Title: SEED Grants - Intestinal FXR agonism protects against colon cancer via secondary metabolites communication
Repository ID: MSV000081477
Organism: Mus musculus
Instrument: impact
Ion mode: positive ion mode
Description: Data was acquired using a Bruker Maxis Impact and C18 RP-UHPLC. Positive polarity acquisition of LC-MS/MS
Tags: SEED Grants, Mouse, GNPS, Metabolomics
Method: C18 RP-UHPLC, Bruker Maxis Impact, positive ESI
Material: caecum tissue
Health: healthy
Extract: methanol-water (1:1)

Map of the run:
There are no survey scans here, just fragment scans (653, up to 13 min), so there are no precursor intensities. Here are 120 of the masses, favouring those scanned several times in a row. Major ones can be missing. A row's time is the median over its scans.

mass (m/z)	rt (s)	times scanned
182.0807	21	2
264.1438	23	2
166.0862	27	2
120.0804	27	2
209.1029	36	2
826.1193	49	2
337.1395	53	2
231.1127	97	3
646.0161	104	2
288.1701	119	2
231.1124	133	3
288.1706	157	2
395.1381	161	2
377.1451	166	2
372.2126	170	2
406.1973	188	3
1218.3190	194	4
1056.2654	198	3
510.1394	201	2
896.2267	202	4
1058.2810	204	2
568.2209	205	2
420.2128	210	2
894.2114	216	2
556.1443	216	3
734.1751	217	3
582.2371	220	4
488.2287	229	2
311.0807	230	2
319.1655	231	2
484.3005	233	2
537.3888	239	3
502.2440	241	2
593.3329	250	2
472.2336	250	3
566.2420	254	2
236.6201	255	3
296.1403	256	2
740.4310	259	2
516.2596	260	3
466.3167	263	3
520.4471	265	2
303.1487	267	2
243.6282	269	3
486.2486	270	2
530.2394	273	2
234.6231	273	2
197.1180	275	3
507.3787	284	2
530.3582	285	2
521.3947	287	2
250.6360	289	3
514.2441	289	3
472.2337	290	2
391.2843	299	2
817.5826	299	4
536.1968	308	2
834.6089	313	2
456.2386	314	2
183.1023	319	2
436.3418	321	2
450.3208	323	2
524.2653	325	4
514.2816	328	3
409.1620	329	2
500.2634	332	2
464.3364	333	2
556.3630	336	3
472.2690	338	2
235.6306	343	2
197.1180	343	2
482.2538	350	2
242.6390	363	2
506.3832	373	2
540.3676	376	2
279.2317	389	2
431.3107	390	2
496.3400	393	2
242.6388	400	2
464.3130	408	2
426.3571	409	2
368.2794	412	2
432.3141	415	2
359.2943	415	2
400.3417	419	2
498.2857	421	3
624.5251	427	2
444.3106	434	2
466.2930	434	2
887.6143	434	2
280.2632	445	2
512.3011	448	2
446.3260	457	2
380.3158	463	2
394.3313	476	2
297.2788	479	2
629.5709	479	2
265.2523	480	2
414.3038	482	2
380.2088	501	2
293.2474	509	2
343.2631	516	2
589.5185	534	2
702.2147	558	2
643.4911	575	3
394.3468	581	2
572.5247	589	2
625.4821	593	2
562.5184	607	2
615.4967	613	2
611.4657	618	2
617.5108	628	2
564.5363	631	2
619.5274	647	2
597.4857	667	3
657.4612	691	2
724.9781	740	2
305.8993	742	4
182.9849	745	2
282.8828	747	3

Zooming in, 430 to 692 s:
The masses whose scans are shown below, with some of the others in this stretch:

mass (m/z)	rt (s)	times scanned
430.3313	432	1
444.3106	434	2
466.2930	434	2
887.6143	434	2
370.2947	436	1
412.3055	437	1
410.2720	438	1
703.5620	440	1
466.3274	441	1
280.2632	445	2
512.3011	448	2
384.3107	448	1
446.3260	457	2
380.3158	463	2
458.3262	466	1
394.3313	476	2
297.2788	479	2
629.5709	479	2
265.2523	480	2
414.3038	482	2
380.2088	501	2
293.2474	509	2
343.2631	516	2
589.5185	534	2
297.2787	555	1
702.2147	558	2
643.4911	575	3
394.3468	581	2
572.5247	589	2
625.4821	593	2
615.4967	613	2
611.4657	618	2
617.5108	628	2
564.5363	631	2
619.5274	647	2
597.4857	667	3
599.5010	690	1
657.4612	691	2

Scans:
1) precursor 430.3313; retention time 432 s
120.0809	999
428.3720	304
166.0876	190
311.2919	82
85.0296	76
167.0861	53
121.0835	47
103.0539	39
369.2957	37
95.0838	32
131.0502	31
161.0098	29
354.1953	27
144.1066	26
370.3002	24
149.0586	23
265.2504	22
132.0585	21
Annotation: Ion formula C27H44NO3+; adduct and structure open. This scan alone may not settle the call.
Fragment ions: 120.0809 C8H10N+ | 167.0861 C13H11+

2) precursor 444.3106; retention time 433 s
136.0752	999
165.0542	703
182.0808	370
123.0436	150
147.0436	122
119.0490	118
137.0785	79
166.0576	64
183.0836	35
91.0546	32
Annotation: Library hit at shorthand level: FA 18:2 amide of tyrosine | C27H41NO4 | [M+H]+.
Fragment ions: 91.0546 C7H7+ | 119.0490 C8H7O+ | 123.0436 C7H7O2+ | 136.0752 C8H10NO+ | 147.0436 C9H7O2+ | 165.0542 C9H9O3+ | 182.0808 C9H12NO3+

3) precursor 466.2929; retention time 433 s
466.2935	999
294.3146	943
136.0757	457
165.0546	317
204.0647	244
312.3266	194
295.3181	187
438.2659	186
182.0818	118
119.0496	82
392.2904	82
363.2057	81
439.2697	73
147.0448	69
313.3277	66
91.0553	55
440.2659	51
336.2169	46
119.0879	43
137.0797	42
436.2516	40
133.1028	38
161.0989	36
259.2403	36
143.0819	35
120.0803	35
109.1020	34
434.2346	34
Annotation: Comes out with scan 2, and the two masses fit one molecule, C27H41NO4, as [M+H]+ there and [M+Na]+ here. So this ion is probably C27H41NNaO4+.

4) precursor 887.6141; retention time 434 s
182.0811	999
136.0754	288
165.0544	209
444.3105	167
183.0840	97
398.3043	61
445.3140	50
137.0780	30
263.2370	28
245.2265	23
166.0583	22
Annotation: Appears at about the same time as scan 2, and the two masses fit one molecule, C27H41NO4, as [M+H]+ there and [2M+H]+ here. So this ion is probably C54H83N2O8+.
Fragment ions: 136.0754 C8H10NO+ | 165.0544 C9H9O3+ | 182.0811 C9H12NO3+ | 398.3043 C26H40NO2+ | 444.3105 C27H42NO4+

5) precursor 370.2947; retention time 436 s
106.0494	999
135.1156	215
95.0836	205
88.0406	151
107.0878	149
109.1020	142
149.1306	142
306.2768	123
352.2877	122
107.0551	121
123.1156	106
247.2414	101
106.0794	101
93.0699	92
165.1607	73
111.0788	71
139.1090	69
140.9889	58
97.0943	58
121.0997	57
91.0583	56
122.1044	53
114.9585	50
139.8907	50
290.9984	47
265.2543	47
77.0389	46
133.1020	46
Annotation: Ion formula C21H40NO4+; adduct and structure open. This scan alone may not settle the call.
Fragment ions: 77.0389 C6H5+ | 93.0699 C7H9+ | 106.0494 C3H8NO3+ | 123.1156 C9H15+ | 135.1156 C10H15+ | 247.2414 C18H31+

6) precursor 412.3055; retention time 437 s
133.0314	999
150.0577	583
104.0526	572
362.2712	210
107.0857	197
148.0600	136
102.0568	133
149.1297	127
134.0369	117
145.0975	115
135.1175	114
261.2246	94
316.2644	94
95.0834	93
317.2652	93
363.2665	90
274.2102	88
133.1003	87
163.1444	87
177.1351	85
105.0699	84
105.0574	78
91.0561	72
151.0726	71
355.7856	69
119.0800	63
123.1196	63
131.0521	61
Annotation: Best ion formula, uncertain: C23H42NO5+. Much of the strong signal is not assigned to this ion.

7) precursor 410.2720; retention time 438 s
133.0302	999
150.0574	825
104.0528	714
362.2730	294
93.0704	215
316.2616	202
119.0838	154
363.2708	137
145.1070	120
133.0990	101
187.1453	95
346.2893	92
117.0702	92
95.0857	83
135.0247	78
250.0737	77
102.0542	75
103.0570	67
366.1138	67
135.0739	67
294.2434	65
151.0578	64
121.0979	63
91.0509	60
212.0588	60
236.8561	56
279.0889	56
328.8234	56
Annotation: Ion formula C23H40NO3S+; adduct and structure open.
Fragment ions: 93.0704 C7H9+ | 95.0857 C7H11+ | 102.0542 C4H8NO2+ | 103.0570 C5H11S+ | 104.0528 C4H10NS+ | 117.0702 C9H9+ | 150.0574 C5H12NO2S+ | 316.2616 C21H34NO+ loss of C2H6O2S

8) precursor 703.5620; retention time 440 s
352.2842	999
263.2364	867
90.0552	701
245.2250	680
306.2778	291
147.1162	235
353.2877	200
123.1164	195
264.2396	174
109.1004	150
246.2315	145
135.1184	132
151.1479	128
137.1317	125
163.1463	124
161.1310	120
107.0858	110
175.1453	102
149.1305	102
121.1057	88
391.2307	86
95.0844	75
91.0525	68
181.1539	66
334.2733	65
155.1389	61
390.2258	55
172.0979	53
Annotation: Best ion formula, uncertain: C42H75N2O6+.
Fragment ions: 90.0552 C3H8NO2+ | 95.0844 C7H11+ | 107.0858 C8H11+ | 109.1004 C8H13+ | 123.1164 C9H15+ | 137.1317 C10H17+ | 147.1162 C11H15+ | 151.1479 C11H19+ | 245.2250 C18H29+ | 263.2364 C18H31O+ | 306.2778 C20H36NO+ | 334.2733 C21H36NO2+ | 352.2842 C21H38NO3+ | 390.2258 C22H32NO5+

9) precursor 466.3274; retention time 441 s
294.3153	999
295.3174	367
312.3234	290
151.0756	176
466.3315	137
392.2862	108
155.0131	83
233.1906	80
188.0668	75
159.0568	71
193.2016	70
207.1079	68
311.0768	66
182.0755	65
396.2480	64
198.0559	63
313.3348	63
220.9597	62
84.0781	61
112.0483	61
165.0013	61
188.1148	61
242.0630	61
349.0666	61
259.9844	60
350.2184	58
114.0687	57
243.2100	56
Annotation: Ion C23H49NO6P+, likely [M+H]+ of C23H48NO6P; structure open. This scan alone may not settle the call.
Candidates for C23H48NO6P [M+H]+, with the chance of each: CCCCCCCCC=CCCCCCCCCNCCOP(=O)(O)OCC(O)CO (in silico), p=6% | CCCCCCCCC=CCCCCCCCCC(CN)OP(=O)(O)OCC(O)CO, p=4% | other, p=90%
Fragment ions: 151.0756 C9H11O2+ | 188.0668 C4H15NO5P+ | 243.2100 C18H27+ | 294.3153 C20H40N+ | 466.3315 precursor

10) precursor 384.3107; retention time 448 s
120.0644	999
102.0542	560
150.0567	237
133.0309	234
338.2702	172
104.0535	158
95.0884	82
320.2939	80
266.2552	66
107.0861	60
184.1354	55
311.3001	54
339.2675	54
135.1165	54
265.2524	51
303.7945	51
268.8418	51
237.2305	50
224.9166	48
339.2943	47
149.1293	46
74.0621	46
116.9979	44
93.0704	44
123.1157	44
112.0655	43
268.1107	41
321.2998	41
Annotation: Ion formula C22H42NO4+; adduct and structure open. This scan alone may not settle the call.
Fragment ions: 93.0704 C7H9+ | 102.0542 C4H8NO2+ | 107.0861 C8H11+ | 120.0644 C4H10NO3+ | 123.1157 C9H15+ | 135.1165 C10H15+ | 265.2524 C18H33O+ | 320.2939 C21H38NO+ loss of CH2O2 + H2O

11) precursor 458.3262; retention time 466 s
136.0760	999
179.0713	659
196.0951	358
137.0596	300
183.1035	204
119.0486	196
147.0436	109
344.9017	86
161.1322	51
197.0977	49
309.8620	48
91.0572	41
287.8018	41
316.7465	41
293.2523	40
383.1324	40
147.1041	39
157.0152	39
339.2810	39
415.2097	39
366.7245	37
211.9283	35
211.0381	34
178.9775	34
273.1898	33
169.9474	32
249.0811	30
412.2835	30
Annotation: Best ion formula, uncertain: C28H44NO4+.
Candidates for C28H43NO4 [M+H]+, with the chance of each: CCCCCCCCCCCCCC=CC=CC(=O)NC(Cc1ccc(O)cc1)C(=O)OC (in silico), p=15% | other, p=85%
Fragment ions: 119.0486 C8H7O+ | 136.0760 C8H10NO+ | 137.0596 C8H9O2+ | 147.0436 C9H7O2+ | 161.1322 C12H17+ | 183.1035 C13H13N+•

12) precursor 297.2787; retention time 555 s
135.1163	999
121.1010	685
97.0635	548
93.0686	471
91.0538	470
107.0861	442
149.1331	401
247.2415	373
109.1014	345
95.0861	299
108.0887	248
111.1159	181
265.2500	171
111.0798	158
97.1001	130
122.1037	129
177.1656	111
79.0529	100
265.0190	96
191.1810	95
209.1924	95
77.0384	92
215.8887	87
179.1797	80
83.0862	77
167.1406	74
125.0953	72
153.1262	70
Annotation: A weak lead: FA 18:1 methyl ester, C19H36O2, [M+H]+. This scan alone may not settle the call.
Fragment ions: 77.0384 C6H5+ | 83.0862 C6H11+ | 91.0538 C7H7+ | 95.0861 C7H11+ | 97.1001 C7H13+ | 107.0861 C8H11+ | 109.1014 C8H13+ | 111.0798 C7H11O+ | 111.1159 C8H15+ | 121.1010 C9H13+ | 125.0953 C8H13O+ | 135.1163 C10H15+ | 149.1331 C11H17+ | 153.1262 C10H17O+ | 179.1797 C13H23+ | 247.2415 C18H31+

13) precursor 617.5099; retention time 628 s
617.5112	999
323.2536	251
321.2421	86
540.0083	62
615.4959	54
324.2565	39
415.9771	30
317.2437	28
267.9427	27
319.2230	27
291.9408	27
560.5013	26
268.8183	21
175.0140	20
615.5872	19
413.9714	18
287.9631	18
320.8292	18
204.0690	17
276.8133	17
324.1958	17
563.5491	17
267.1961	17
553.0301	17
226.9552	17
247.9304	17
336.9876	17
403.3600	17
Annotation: Best ion formula, uncertain: C37H70NaO5+. This spectrum alone may not be enough to confirm it.

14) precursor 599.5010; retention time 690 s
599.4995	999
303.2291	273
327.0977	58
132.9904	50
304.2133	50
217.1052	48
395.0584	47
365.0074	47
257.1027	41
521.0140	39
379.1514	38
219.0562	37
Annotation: Best ion formula, uncertain: C37H68NaO4+.

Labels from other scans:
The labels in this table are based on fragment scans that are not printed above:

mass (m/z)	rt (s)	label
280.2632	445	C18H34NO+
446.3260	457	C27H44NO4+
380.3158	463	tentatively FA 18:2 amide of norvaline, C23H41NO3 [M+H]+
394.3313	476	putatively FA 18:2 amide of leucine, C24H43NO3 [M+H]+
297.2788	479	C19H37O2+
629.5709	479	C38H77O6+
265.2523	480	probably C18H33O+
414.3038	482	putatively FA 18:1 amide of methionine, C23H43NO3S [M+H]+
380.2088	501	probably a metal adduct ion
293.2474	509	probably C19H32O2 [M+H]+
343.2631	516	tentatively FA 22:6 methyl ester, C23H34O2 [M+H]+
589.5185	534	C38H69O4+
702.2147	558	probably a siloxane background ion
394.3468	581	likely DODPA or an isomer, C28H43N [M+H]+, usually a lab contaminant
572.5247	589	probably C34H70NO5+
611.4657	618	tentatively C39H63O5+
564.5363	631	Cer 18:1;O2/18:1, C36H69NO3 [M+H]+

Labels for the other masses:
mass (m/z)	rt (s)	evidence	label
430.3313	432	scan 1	probably C27H44NO3+
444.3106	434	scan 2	putatively FA 18:2 amide of tyrosine, C27H41NO4 [M+H]+
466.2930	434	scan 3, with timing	probably [M+Na]+ of the molecule that gives 444.3106 (putatively FA 18:2 amide of tyrosine)
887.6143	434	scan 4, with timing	probably [2M+H]+ of the molecule that gives 444.3106 (putatively FA 18:2 amide of tyrosine)
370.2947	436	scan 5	probably C21H40NO4+
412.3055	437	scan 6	tentatively C23H42NO5+ (the spectrum may be mixed)
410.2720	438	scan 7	C23H40NO3S+
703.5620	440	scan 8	tentatively C42H75N2O6+
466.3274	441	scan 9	probably C23H48NO6P [M+H]+
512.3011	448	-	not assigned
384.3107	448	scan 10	probably C22H42NO4+
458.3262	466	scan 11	tentatively C28H44NO4+
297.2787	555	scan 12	tentatively FA 18:1 methyl ester, C19H36O2 [M+H]+
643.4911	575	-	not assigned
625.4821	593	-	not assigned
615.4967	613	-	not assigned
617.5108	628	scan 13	tentatively C37H70NaO5+
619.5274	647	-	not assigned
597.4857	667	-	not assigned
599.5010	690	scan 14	tentatively C37H68NaO4+
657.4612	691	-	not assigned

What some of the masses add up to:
- At 434 s, 3 masses probably come from one molecule, putatively FA 18:2 amide of tyrosine (C27H41NO4): 444.3106 [M+H]+, 466.2930 [M+Na]+ and 887.6143 [2M+H]+.